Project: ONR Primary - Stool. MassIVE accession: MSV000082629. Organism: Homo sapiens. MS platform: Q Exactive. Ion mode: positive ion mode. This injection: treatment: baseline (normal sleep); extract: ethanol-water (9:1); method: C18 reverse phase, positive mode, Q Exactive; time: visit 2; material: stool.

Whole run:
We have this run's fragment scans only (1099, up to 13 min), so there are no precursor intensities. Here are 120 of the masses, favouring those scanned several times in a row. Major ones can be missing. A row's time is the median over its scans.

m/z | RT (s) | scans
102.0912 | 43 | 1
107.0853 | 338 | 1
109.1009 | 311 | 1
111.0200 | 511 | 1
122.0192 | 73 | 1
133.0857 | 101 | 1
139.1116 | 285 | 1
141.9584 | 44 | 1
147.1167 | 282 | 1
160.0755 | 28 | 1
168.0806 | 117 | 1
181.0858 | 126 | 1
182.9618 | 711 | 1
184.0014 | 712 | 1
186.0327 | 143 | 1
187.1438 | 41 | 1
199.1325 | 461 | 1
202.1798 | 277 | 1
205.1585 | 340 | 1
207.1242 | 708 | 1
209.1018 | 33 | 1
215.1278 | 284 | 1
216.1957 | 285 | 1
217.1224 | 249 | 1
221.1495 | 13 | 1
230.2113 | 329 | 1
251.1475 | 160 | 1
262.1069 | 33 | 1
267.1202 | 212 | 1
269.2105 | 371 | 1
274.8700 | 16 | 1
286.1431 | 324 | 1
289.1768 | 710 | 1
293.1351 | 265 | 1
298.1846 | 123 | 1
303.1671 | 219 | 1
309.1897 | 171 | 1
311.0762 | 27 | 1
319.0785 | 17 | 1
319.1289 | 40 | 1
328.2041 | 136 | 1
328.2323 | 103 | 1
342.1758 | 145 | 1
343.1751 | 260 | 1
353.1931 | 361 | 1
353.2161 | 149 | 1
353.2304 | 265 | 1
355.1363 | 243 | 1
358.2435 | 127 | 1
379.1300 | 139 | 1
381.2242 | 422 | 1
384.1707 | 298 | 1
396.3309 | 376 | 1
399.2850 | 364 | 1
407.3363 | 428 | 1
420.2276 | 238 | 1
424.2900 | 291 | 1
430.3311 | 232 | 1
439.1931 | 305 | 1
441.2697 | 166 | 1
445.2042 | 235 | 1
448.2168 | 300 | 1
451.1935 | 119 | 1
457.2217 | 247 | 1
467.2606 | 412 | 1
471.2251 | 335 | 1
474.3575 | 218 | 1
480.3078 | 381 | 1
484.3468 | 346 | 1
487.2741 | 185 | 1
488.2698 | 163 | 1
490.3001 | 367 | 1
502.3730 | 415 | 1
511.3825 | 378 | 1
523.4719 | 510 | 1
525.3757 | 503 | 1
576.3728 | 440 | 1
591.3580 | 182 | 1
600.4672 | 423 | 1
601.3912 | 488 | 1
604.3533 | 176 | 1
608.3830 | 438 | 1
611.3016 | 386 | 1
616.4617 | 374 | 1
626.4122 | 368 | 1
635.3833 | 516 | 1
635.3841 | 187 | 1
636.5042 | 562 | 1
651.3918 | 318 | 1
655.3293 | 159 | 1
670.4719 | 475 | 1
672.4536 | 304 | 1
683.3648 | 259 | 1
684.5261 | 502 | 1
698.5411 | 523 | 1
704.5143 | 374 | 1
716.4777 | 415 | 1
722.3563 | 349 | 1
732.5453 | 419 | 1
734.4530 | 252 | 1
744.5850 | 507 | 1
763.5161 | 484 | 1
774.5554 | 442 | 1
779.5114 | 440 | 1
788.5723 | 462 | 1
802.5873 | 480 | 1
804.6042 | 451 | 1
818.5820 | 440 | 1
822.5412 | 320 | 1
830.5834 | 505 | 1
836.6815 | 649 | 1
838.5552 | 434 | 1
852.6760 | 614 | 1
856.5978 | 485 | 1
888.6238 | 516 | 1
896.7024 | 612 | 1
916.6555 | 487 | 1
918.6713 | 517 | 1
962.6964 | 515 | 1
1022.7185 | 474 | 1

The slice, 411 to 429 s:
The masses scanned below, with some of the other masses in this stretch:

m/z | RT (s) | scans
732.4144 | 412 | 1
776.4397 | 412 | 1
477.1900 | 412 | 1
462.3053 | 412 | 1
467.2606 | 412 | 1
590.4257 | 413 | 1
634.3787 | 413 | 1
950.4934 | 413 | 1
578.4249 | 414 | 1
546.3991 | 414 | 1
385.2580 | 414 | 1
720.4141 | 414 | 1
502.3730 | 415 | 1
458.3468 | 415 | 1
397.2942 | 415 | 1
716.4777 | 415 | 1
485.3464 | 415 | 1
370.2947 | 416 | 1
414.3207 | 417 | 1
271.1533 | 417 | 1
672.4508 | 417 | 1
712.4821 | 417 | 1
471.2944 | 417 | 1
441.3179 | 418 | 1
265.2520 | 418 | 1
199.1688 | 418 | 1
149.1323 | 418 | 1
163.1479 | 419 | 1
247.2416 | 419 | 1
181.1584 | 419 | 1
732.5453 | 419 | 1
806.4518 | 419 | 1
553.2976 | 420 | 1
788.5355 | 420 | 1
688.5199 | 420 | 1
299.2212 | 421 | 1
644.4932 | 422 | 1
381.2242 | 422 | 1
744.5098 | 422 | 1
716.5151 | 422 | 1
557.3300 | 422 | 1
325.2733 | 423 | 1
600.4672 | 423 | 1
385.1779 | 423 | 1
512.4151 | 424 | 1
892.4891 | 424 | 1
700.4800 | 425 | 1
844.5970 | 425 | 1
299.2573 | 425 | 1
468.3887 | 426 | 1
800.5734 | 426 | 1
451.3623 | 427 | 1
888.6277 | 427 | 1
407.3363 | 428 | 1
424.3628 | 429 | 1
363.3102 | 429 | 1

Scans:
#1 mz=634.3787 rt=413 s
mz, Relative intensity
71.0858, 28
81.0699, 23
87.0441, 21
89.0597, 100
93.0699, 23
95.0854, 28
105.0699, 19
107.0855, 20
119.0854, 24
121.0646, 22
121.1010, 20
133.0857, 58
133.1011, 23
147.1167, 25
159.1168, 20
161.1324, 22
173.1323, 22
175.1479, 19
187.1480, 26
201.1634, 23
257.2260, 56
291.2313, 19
Tentative composition C31H56NO12+. The call may need more than this one scan. Confidence 0.60.
Fragment ions: m/z 291.2313 C19H31O2+; m/z 257.2260 C19H29+; m/z 201.1634 C15H21+; m/z 187.1480 C14H19+; m/z 175.1479 C13H19+; m/z 173.1323 C13H17+; m/z 161.1324 C12H17+; m/z 159.1168 C12H15+; m/z 147.1167 C11H15+; m/z 121.1010 C9H13+; m/z 121.0646 C8H9O+; m/z 119.0854 C9H11+; m/z 107.0855 C8H11+; m/z 105.0699 C8H9+; m/z 95.0854 C7H11+; m/z 93.0699 C7H9+; m/z 89.0597 C4H9O2+; m/z 87.0441 C4H7O2+; m/z 81.0699 C6H9+; m/z 71.0858 C5H11+

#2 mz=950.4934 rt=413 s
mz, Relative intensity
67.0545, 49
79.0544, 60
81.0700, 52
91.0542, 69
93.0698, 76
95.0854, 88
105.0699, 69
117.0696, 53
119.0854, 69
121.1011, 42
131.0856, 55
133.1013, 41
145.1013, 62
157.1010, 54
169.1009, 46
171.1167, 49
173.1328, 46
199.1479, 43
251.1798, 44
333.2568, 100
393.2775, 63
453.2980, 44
Small ions: 173.1328 C13H17+, 171.1167 C13H15+, 169.1009 C13H13+, 157.1010 C12H13+, 145.1013 C11H13+, 131.0856 C10H11+, 121.1011 C9H13+, 119.0854 C9H11+, 117.0696 C9H9+, 105.0699 C8H9+, 95.0854 C7H11+, 93.0698 C7H9+, 91.0542 C7H7+, 81.0700 C6H9+, 79.0544 C6H7+, 67.0545 C5H7+. Formula: undetermined. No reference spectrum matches.

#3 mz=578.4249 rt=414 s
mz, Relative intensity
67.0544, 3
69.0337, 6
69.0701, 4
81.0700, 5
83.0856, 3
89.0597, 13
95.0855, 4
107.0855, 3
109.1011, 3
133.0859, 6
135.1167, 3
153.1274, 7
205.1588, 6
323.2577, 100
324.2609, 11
Tentative composition C28H61NNaO9+. Another ion of the same compound would help confirm this. Much of the strong signal is not assigned to this ion.

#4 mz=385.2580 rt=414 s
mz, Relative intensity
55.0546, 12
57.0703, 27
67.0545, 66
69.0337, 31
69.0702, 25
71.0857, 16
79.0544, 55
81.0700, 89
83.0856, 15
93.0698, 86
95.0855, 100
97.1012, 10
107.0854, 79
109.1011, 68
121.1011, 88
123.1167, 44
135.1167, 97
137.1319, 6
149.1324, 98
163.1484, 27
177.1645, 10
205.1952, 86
Ion C21H37O6+, likely [M+H]+ of C21H36O6; structure open. Confidence 0.85.
Fragment ions: m/z 205.1952 C15H25+; m/z 177.1645 C13H21+; m/z 163.1484 C12H19+; m/z 149.1324 C11H17+; m/z 137.1319 C10H17+; m/z 135.1167 C10H15+; m/z 123.1167 C9H15+; m/z 121.1011 C9H13+; m/z 109.1011 C8H13+; m/z 107.0854 C8H11+; m/z 97.1012 C7H13+; m/z 95.0855 C7H11+; m/z 93.0698 C7H9+; m/z 83.0856 C6H11+; m/z 81.0700 C6H9+; m/z 79.0544 C6H7+; m/z 71.0857 C5H11+; m/z 69.0702 C5H9+; m/z 69.0337 C4H5O+; m/z 67.0545 C5H7+; m/z 57.0703 C4H9+; m/z 55.0546 C4H7+

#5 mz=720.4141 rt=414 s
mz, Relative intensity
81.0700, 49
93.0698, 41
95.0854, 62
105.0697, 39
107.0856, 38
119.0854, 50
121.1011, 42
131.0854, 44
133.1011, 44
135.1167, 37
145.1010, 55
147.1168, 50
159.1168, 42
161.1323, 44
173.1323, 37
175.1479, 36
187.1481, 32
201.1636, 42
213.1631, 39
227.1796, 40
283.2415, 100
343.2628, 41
Small ions: 173.1323 C13H17+, 161.1323 C12H17+, 159.1168 C12H15+, 147.1168 C11H15+, 145.1010 C11H13+, 135.1167 C10H15+, 131.0854 C10H11+, 121.1011 C9H13+, 119.0854 C9H11+, 107.0856 C8H11+, 105.0697 C8H9+, 95.0854 C7H11+, 93.0698 C7H9+, 81.0700 C6H9+. Candidate ion formulas, none certain: C35H62NO14+ 0.22. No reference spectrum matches.

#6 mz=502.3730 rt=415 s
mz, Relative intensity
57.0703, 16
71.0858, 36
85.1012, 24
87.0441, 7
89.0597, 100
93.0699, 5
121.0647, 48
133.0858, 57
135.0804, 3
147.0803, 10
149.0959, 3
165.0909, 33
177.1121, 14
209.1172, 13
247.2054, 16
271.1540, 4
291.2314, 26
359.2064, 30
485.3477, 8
Composition C27H52NO7+; not identified further. Confidence 1.00. Likely class: Benzene and substituted derivatives.
Fragment ions: m/z 485.3477 C27H49O7+ (NH3 lost); m/z 359.2064 C18H31O7+; m/z 247.2054 C17H27O+; m/z 209.1172 C12H17O3+; m/z 165.0909 C10H13O2+; m/z 147.0803 C10H11O+; m/z 121.0647 C8H9O+; m/z 93.0699 C7H9+; m/z 87.0441 C4H7O2+; m/z 85.1012 C6H13+; m/z 71.0858 C5H11+; m/z 57.0703 C4H9+

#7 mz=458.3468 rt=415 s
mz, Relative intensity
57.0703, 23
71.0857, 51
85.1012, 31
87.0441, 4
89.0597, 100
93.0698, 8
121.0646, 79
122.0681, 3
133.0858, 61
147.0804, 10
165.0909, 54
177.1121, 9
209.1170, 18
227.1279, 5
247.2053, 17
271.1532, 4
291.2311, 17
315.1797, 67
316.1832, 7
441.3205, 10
Ion C25H48NO6+, likely [M+NH4]+ of C25H44O6; structure open. Confidence 0.98. Likely class: Benzene and substituted derivatives.
Structure candidates for C25H44O6 [M+NH4]+, most likely first: CCCCCCC(C)(C)c1ccc(OCCOCCOCCOCCOCCO)cc1 (28%); CCCCCCCCCc1ccc(OCCOCCOCCOCCOCCO)cc1 (14%); something else (58%)
Fragment ions: m/z 441.3205 C25H45O6+ (NH3 lost); m/z 315.1797 C16H27O6+; m/z 247.2053 C17H27O+; m/z 227.1279 C12H19O4+; m/z 209.1170 C12H17O3+; m/z 165.0909 C10H13O2+; m/z 147.0804 C10H11O+; m/z 121.0646 C8H9O+; m/z 93.0698 C7H9+; m/z 87.0441 C4H7O2+; m/z 85.1012 C6H13+; m/z 71.0857 C5H11+; m/z 57.0703 C4H9+

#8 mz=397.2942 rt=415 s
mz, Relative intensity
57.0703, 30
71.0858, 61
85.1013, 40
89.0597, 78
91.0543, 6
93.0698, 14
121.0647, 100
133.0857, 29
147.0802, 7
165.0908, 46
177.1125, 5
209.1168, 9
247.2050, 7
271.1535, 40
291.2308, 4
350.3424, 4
Ion C23H41O5+, likely [M+H]+ of C23H40O5; structure open. Confidence 0.99.
Structure candidates for C23H40O5 [M+H]+, most likely first: CCCCCCC(C)(C)c1ccc(OCCOCCOCCOCCO)cc1 (17%); nonoxynol 4, CCCCCCCCCc1ccc(OCCOCCOCCOCCO)cc1 (15%); something else (68%)
Fragment ions: m/z 271.1535 C14H23O5+; m/z 247.2050 C17H27O+; m/z 209.1168 C12H17O3+; m/z 165.0908 C10H13O2+; m/z 147.0802 C10H11O+; m/z 121.0647 C8H9O+; m/z 93.0698 C7H9+; m/z 91.0543 C7H7+; m/z 85.1013 C6H13+; m/z 71.0858 C5H11+; m/z 57.0703 C4H9+

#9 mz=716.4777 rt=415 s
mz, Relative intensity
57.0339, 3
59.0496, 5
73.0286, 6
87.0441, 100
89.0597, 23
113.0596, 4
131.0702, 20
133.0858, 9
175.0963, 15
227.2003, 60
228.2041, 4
Tentative composition C34H70NO14+. Confidence 0.61.
Fragment ions: m/z 227.2003 C14H27O2+; m/z 175.0963 C8H15O4+; m/z 131.0702 C6H11O3+; m/z 89.0597 C4H9O2+; m/z 87.0441 C4H7O2+; m/z 73.0286 C3H5O2+; m/z 59.0496 C3H7O+

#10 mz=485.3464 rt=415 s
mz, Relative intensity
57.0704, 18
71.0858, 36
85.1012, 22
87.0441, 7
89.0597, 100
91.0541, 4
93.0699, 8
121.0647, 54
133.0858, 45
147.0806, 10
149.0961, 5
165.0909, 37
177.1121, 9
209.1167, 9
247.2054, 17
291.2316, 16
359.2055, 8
[M+H]+ of C27H48O7; a weak lead is CCCCCCCCCc1ccc(OCCOCCOCCOCCOCCOCCO)cc1 or something close to it. Confidence 0.53. Likely class: Phenol ethers.
Structure candidates for C27H48O7 [M+H]+, most likely first: CCCCCCCCCc1ccc(OCCOCCOCCOCCOCCOCCO)cc1 (32%); CCCCCCC(C)(C)c1ccc(OCCOCCOCCOCCOCCOCCO)cc1 (12%); CCC(C)CCC(CC)c1ccc(OCCOCCOCCOCCOCCOCCO)cc1 (4%); something else (52%)
Fragment ions: m/z 359.2055 C18H31O7+; m/z 291.2316 C19H31O2+; m/z 247.2054 C17H27O+; m/z 209.1167 C12H17O3+; m/z 165.0909 C10H13O2+; m/z 149.0961 C10H13O+; m/z 147.0806 C10H11O+; m/z 121.0647 C8H9O+; m/z 93.0699 C7H9+; m/z 91.0541 C7H7+; m/z 87.0441 C4H7O2+; m/z 85.1012 C6H13+; m/z 71.0858 C5H11+; m/z 57.0704 C4H9+

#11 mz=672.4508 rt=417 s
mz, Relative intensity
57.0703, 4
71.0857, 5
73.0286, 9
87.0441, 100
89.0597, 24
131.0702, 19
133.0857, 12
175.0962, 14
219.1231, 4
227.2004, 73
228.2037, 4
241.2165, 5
Tentative composition C32H66NO13+. Confidence 0.57.
Fragment ions: m/z 241.2165 C15H29O2+; m/z 227.2004 C14H27O2+; m/z 175.0962 C8H15O4+; m/z 131.0702 C6H11O3+; m/z 89.0597 C4H9O2+; m/z 87.0441 C4H7O2+; m/z 73.0286 C3H5O2+; m/z 71.0857 C5H11+

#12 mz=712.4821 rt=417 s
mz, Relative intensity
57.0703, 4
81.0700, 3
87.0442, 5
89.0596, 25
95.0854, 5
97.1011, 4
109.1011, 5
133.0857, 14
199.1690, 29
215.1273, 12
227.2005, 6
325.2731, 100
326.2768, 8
Tentative composition C35H70NO13+. Confidence 0.68.
Structure candidates for C35H66O13 [M+NH4]+, most likely first: CCCCCCCCCC(=O)OCCOCCOCCOCCOCCOCCOCCOCCOC(=O)CCCCCCCC(=O)O (in silico) (14%); C=CC(=O)OCCOCCOCCOCCOCCOCCOCCOCCOCCOCCOC(=O)CCCCCCCCCCC (3%); something else (83%)
Fragment ions: m/z 325.2731 C20H37O3+; m/z 227.2005 C14H27O2+; m/z 215.1273 C11H19O4+; m/z 199.1690 C12H23O2+; m/z 109.1011 C8H13+; m/z 97.1011 C7H13+; m/z 95.0854 C7H11+; m/z 89.0596 C4H9O2+; m/z 87.0442 C4H7O2+

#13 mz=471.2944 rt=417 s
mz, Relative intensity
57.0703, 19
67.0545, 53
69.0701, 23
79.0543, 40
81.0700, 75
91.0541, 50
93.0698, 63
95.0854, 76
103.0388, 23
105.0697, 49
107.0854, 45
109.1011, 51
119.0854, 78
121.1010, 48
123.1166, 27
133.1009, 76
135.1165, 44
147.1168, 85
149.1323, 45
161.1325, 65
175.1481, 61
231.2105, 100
Ion C25H43O8+, likely [M+H]+ of C25H42O8; structure open. Confidence 0.81.
Structure candidates for C25H42O8 [M+H]+, most likely first: methyl (E,9S,12S,13S)-9,12,13-triacetyloxyoctadec-10-enoate, CCCCCC(OC(C)=O)C(C=CC(CCCCCCCC(=O)OC)OC(C)=O)OC(C)=O (18%); methyl 11,12,15-triacetyloxyoctadec-13-enoate, CCCC(C=CC(OC(C)=O)C(CCCCCCCCCC(=O)OC)OC(C)=O)OC(C)=O (9%); something else (73%)
Fragment ions: m/z 231.2105 C17H27+; m/z 175.1481 C13H19+; m/z 161.1325 C12H17+; m/z 149.1323 C11H17+; m/z 147.1168 C11H15+; m/z 135.1165 C10H15+; m/z 123.1166 C9H15+; m/z 121.1010 C9H13+; m/z 119.0854 C9H11+; m/z 109.1011 C8H13+; m/z 107.0854 C8H11+; m/z 105.0697 C8H9+; m/z 103.0388 C4H7O3+; m/z 95.0854 C7H11+; m/z 93.0698 C7H9+; m/z 91.0541 C7H7+; m/z 81.0700 C6H9+; m/z 79.0543 C6H7+; m/z 69.0701 C5H9+; m/z 67.0545 C5H7+; m/z 57.0703 C4H9+

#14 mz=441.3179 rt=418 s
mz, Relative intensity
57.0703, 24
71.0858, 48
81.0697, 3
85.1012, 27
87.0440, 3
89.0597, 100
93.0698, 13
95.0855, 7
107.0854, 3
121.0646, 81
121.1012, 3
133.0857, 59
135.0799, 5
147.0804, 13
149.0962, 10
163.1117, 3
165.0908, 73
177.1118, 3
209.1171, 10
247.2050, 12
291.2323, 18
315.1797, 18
[M+H]+ of C25H44O6; a weak lead is CCCCCCCCCc1ccc(OCCOCCOCCOCCOCCO)cc1 or something close to it. Confidence 0.52.
Structure candidates for C25H44O6 [M+H]+, most likely first: CCCCCCCCCc1ccc(OCCOCCOCCOCCOCCO)cc1 (28%); CCCCCCC(C)(C)c1ccc(OCCOCCOCCOCCOCCO)cc1 (14%); something else (58%)
Fragment ions: m/z 315.1797 C16H27O6+; m/z 291.2323 C19H31O2+; m/z 247.2050 C17H27O+; m/z 209.1171 C12H17O3+; m/z 165.0908 C10H13O2+; m/z 149.0962 C10H13O+; m/z 147.0804 C10H11O+; m/z 135.0799 C9H11O+; m/z 121.0646 C8H9O+; m/z 95.0855 C7H11+; m/z 93.0698 C7H9+; m/z 85.1012 C6H13+; m/z 71.0858 C5H11+; m/z 57.0703 C4H9+

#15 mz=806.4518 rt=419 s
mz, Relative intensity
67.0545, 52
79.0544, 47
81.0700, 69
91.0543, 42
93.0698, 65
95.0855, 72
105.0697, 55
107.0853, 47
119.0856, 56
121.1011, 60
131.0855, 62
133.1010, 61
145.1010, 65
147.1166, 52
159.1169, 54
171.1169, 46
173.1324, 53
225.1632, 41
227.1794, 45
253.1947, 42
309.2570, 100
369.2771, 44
Ion C39H68NO16+, likely [M+NH4]+ of C39H64O16; structure open. Confidence 0.79. Likely class: Steroids and steroid derivatives.
Fragment ions: m/z 369.2771 C25H37O2+; m/z 309.2570 C23H33+; m/z 253.1947 C19H25+; m/z 227.1794 C17H23+; m/z 225.1632 C17H21+; m/z 173.1324 C13H17+; m/z 171.1169 C13H15+; m/z 159.1169 C12H15+; m/z 147.1166 C11H15+; m/z 145.1010 C11H13+; m/z 131.0855 C10H11+; m/z 121.1011 C9H13+; m/z 119.0856 C9H11+; m/z 107.0853 C8H11+; m/z 105.0697 C8H9+; m/z 95.0855 C7H11+; m/z 93.0698 C7H9+; m/z 91.0543 C7H7+; m/z 81.0700 C6H9+; m/z 79.0544 C6H7+; m/z 67.0545 C5H7+

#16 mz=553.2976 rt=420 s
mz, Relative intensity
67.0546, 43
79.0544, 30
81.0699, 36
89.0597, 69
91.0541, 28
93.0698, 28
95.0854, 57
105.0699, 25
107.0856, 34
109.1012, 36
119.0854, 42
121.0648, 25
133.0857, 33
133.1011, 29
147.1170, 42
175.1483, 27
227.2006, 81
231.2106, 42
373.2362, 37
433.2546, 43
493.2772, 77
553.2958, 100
Losses from the precursor: C2H4O2 to 493.2772, C6H12O6 to 373.2362. Small ions: 147.1170 C11H15+, 121.0648 C8H9O+, 119.0854 C9H11+, 109.1012 C8H13+, 107.0856 C8H11+, 105.0699 C8H9+, 95.0854 C7H11+, 93.0698 C7H9+, 91.0541 C7H7+, 89.0597 C4H9O2+, 81.0699 C6H9+, 79.0544 C6H7+, 67.0546 C5H7+. Candidate ion formulas, none certain: C27H46NaO10+ 0.30. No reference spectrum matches.

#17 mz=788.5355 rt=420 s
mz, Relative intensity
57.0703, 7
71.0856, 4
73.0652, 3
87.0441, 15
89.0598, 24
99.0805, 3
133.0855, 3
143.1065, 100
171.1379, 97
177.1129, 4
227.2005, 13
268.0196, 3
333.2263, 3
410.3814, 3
Ion C38H78NO15+, likely [M+NH4]+ of C38H74O15; structure open. Confidence 0.88.
Fragment ions: m/z 227.2005 C14H27O2+; m/z 171.1379 C10H19O2+; m/z 143.1065 C8H15O2+; m/z 89.0598 C4H9O2+; m/z 87.0441 C4H7O2+; m/z 71.0856 C5H11+; m/z 57.0703 C4H9+

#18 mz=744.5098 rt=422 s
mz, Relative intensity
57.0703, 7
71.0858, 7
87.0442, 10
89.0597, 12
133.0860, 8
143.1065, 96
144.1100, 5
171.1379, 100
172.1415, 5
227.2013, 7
[M+NH4]+ of C36H70O14; a weak lead is CCCCCCCC(=O)OCCOCCOCCOCCOCCOCCOCCOCCOCCOCCOCCOC(=O)CCCCC or something close to it. Confidence 0.51.
Structure candidates for C36H70O14 [M+NH4]+, most likely first: CCCCCCCC(=O)OCCOCCOCCOCCOCCOCCOCCOCCOCCOCCOCCOC(=O)CCCCC (20%); CCCCCC(=O)OCCOCCOCCOCCOCCOCCOCCOCCOCCOCCOCCOC(=O)C(CC)CCCC (15%); something else (65%)
Fragment ions: m/z 227.2013 C14H27O2+; m/z 171.1379 C10H19O2+; m/z 143.1065 C8H15O2+; m/z 89.0597 C4H9O2+; m/z 87.0442 C4H7O2+; m/z 71.0858 C5H11+; m/z 57.0703 C4H9+

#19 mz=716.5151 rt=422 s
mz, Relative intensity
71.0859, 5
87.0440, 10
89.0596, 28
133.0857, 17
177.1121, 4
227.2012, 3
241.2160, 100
Tentative composition C35H74NO13+. The call may need more than this one scan. Confidence 0.52.
Structure candidates for C35H70O13 [M+NH4]+, most likely first: CCCCCCCCCCCCCOCCOCCOCCOCCOCCOCCOCCOCCOCCOCCOCC(=O)O (22%); something else (78%)
Fragment ions: m/z 241.2160 C15H29O2+; m/z 89.0596 C4H9O2+; m/z 87.0440 C4H7O2+; m/z 71.0859 C5H11+

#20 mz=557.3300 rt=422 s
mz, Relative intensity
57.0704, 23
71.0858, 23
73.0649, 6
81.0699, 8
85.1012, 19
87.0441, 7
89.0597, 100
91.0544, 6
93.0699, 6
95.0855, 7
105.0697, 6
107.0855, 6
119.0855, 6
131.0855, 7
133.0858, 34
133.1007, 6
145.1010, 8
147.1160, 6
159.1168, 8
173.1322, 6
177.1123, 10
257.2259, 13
Small ions: 173.1322 C13H17+, 159.1168 C12H15+, 145.1010 C11H13+, 131.0855 C10H11+, 119.0855 C9H11+, 107.0855 C8H11+, 105.0697 C8H9+, 95.0855 C7H11+, 93.0699 C7H9+, 91.0544 C7H7+, 89.0597 C4H9O2+, 87.0441 C4H7O2+, 85.1012 C6H13+, 81.0699 C6H9+, 73.0649 C4H9O+, 71.0858 C5H11+, 57.0704 C4H9+. Candidate ion formulas, none certain: C29H49O10+ 0.46. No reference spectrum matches.

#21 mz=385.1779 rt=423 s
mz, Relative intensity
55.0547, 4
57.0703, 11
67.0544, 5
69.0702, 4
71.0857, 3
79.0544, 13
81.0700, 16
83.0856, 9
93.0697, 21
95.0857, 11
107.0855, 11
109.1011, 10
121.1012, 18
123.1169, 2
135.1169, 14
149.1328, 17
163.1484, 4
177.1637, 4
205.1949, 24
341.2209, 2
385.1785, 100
Small ions: 163.1484 C12H19+, 149.1328 C11H17+, 135.1169 C10H15+, 123.1169 C9H15+, 121.1012 C9H13+, 109.1011 C8H13+, 107.0855 C8H11+, 95.0857 C7H11+, 93.0697 C7H9+, 83.0856 C6H11+, 81.0700 C6H9+, 79.0544 C6H7+, 71.0857 C5H11+, 69.0702 C5H9+, 67.0544 C5H7+, 57.0703 C4H9+, 55.0547 C4H7+. Candidate ion formulas, none certain: C26H25O3+ 0.25. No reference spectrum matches.

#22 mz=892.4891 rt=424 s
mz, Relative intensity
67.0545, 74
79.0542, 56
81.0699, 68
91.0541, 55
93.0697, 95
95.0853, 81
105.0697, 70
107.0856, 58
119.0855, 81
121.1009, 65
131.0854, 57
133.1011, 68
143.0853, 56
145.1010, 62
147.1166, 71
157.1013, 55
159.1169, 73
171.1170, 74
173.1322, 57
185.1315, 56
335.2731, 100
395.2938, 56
Small ions: 173.1322 C13H17+, 171.1170 C13H15+, 159.1169 C12H15+, 157.1013 C12H13+, 147.1166 C11H15+, 145.1010 C11H13+, 143.0853 C11H11+, 131.0854 C10H11+, 121.1009 C9H13+, 119.0855 C9H11+, 107.0856 C8H11+, 105.0697 C8H9+, 95.0853 C7H11+, 93.0697 C7H9+, 91.0541 C7H7+, 81.0699 C6H9+, 79.0542 C6H7+, 67.0545 C5H7+. Formula: undetermined. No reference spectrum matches.

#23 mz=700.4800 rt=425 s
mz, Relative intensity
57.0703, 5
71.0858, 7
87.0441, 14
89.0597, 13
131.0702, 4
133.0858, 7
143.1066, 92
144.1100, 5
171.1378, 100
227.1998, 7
[M+NH4]+ of C34H66O13; a weak lead is CCCCCCCC(=O)OCCOCCOCCOCCOCCOCCOCCOCCOCCOCCOC(=O)CCCCC or something close to it. Confidence 0.51. Likely class: Fatty Acyls.
Structure candidates for C34H66O13 [M+NH4]+, most likely first: CCCCCCCC(=O)OCCOCCOCCOCCOCCOCCOCCOCCOCCOCCOC(=O)CCCCC (24%); CCCCCC(=O)OCCOCCOCCOCCOCCOCCOCCOCCOCCOCCOC(=O)C(CC)CCCC (16%); something else (60%)
Fragment ions: m/z 227.1998 C14H27O2+; m/z 171.1378 C10H19O2+; m/z 143.1066 C8H15O2+; m/z 89.0597 C4H9O2+; m/z 87.0441 C4H7O2+; m/z 71.0858 C5H11+; m/z 57.0703 C4H9+

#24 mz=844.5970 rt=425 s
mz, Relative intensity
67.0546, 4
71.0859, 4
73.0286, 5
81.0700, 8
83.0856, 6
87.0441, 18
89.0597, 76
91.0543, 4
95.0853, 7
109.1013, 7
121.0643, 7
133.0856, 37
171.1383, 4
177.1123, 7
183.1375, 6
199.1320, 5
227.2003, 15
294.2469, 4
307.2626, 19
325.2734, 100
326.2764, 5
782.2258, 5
Small ions: 109.1013 C8H13+, 95.0853 C7H11+, 89.0597 C4H9O2+, 87.0441 C4H7O2+, 83.0856 C6H11+, 81.0700 C6H9+. Formula: undetermined. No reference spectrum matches.

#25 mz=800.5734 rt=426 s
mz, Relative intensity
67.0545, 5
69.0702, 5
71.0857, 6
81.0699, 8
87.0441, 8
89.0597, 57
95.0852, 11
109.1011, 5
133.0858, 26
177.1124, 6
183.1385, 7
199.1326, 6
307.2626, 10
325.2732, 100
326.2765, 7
Tentative composition C40H82NO14+. Confidence 0.58.
Structure candidates for C40H78O14 [M+NH4]+, most likely first: CCCCCCC(O)CC=CCCCCCCCC(=O)OCCOCCOCCOCCOCCOCCOCCOCCOCCOCCOCCO (in silico) (19%); something else (81%)
Fragment ions: m/z 325.2732 C20H37O3+; m/z 307.2626 C20H35O2+; m/z 199.1326 C11H19O3+; m/z 183.1385 C11H19O2+; m/z 177.1124 C8H17O4+; m/z 109.1011 C8H13+; m/z 95.0852 C7H11+; m/z 89.0597 C4H9O2+; m/z 87.0441 C4H7O2+; m/z 81.0699 C6H9+; m/z 71.0857 C5H11+; m/z 69.0702 C5H9+; m/z 67.0545 C5H7+

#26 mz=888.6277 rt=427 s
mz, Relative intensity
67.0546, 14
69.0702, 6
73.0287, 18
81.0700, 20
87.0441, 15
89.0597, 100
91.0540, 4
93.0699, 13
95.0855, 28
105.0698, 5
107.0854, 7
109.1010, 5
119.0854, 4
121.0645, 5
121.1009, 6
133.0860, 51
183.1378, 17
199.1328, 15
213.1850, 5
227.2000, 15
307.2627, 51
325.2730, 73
Small ions: 121.1009 C9H13+, 121.0645 C8H9O+, 109.1010 C8H13+, 107.0854 C8H11+, 95.0855 C7H11+, 93.0699 C7H9+, 89.0597 C4H9O2+, 87.0441 C4H7O2+, 81.0700 C6H9+, 73.0287 C3H5O2+, 69.0702 C5H9+, 67.0546 C5H7+. Formula: undetermined. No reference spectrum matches.

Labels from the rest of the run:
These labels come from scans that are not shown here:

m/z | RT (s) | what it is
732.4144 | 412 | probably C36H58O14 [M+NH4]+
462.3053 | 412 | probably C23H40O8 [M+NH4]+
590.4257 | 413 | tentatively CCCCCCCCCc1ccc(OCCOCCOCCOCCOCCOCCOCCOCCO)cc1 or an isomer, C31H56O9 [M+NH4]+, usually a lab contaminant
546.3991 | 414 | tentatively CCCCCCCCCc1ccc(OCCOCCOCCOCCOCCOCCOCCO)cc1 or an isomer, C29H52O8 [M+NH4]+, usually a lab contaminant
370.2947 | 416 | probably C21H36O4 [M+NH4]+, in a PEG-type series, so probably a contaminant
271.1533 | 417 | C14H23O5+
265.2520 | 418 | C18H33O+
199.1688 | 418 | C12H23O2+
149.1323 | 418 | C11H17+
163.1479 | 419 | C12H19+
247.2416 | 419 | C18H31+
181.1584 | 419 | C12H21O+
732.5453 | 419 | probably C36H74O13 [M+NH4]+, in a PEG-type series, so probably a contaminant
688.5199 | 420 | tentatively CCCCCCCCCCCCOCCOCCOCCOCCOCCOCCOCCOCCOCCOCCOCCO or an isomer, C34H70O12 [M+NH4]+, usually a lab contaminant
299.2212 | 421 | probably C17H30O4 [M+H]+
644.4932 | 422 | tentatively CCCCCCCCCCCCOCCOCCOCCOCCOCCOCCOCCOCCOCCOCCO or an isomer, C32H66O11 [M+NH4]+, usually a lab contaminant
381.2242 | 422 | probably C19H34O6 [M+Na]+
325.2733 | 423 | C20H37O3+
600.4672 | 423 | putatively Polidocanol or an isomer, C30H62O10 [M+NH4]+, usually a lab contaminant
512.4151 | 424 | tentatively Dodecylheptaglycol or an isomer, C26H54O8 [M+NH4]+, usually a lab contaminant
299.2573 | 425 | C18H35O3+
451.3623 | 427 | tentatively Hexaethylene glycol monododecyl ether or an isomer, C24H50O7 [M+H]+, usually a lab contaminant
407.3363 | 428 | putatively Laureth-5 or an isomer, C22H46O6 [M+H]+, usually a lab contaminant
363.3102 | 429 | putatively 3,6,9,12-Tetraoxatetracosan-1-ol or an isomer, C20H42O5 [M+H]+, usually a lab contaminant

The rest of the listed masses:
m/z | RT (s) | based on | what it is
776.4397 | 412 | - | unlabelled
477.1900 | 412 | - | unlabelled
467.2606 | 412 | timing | probably [M+Na]+ of the molecule that gives 462.3053 (C23H40O8)
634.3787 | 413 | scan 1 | tentatively C31H56NO12+
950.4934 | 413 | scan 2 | unlabelled
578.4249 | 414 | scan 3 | tentatively C28H61NNaO9+ (the spectrum may be mixed)
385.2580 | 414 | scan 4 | probably C21H36O6 [M+H]+
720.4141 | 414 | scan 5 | unlabelled
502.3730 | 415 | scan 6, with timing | probably [M+NH4]+ of the molecule that gives 485.3464 (tentatively CCCCCCCCCc1ccc(OCCOCCOCCOCCOCCOCCO)cc1 or an isomer), usually a lab contaminant
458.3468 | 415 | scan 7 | probably C25H44O6 [M+NH4]+, in a PEG-type series, so probably a contaminant
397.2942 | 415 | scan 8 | probably C23H40O5 [M+H]+
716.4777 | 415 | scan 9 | tentatively C34H70NO14+
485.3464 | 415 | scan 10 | tentatively CCCCCCCCCc1ccc(OCCOCCOCCOCCOCCOCCO)cc1 or an isomer, C27H48O7 [M+H]+, usually a lab contaminant
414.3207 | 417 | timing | probably [M+NH4]+ of the molecule that gives 397.2942 (C23H40O5)
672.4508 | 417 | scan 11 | tentatively C32H66NO13+
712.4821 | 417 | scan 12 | tentatively C35H70NO13+
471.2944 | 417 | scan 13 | probably C25H42O8 [M+H]+
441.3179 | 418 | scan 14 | tentatively CCCCCCCCCc1ccc(OCCOCCOCCOCCOCCO)cc1 or an isomer, C25H44O6 [M+H]+, usually a lab contaminant
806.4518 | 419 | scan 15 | probably C39H64O16 [M+NH4]+
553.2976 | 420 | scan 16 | unlabelled
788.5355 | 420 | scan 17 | probably C38H74O15 [M+NH4]+
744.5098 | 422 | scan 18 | tentatively CCCCCCCC(=O)OCCOCCOCCOCCOCCOCCOCCOCCOCCOCCOCCOC(=O)CCCCC or an isomer, C36H70O14 [M+NH4]+, usually a lab contaminant
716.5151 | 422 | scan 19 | tentatively C35H74NO13+
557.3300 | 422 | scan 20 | unlabelled
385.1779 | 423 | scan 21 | unlabelled
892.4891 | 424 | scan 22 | unlabelled
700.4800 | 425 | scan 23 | tentatively CCCCCCCC(=O)OCCOCCOCCOCCOCCOCCOCCOCCOCCOCCOC(=O)CCCCC or an isomer, C34H66O13 [M+NH4]+, usually a lab contaminant
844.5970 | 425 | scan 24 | unlabelled
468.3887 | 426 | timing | probably [M+NH4]+ of the molecule that gives 451.3623 (tentatively Hexaethylene glycol monododecyl ether or an isomer), usually a lab contaminant
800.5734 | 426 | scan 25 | tentatively C40H82NO14+
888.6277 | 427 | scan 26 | unlabelled
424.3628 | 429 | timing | probably [M+NH4]+ of the molecule that gives 407.3363 (putatively Laureth-5 or an isomer), usually a lab contaminant

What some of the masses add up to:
- At 412 s, 2 masses probably come from one molecule, C23H40O8: 462.3053 [M+NH4]+ and 467.2606 [M+Na]+.
- At 415 s, 2 masses probably come from one molecule, C23H40O5: 397.2942 [M+H]+ and 414.3207 [M+NH4]+.
- At 415 s, 2 masses probably come from one molecule, tentatively CCCCCCCCCc1ccc(OCCOCCOCCOCCOCCOCCO)cc1 or an isomer (C27H48O7), usually a lab contaminant: 485.3464 [M+H]+ and 502.3730 [M+NH4]+.
- At 427 s, 2 masses probably come from one molecule, tentatively Hexaethylene glycol monododecyl ether or an isomer (C24H50O7), usually a lab contaminant: 451.3623 [M+H]+ and 468.3887 [M+NH4]+.
- At 428 s, 2 masses probably come from one molecule, putatively Laureth-5 or an isomer (C22H46O6), usually a lab contaminant: 407.3363 [M+H]+ and 424.3628 [M+NH4]+.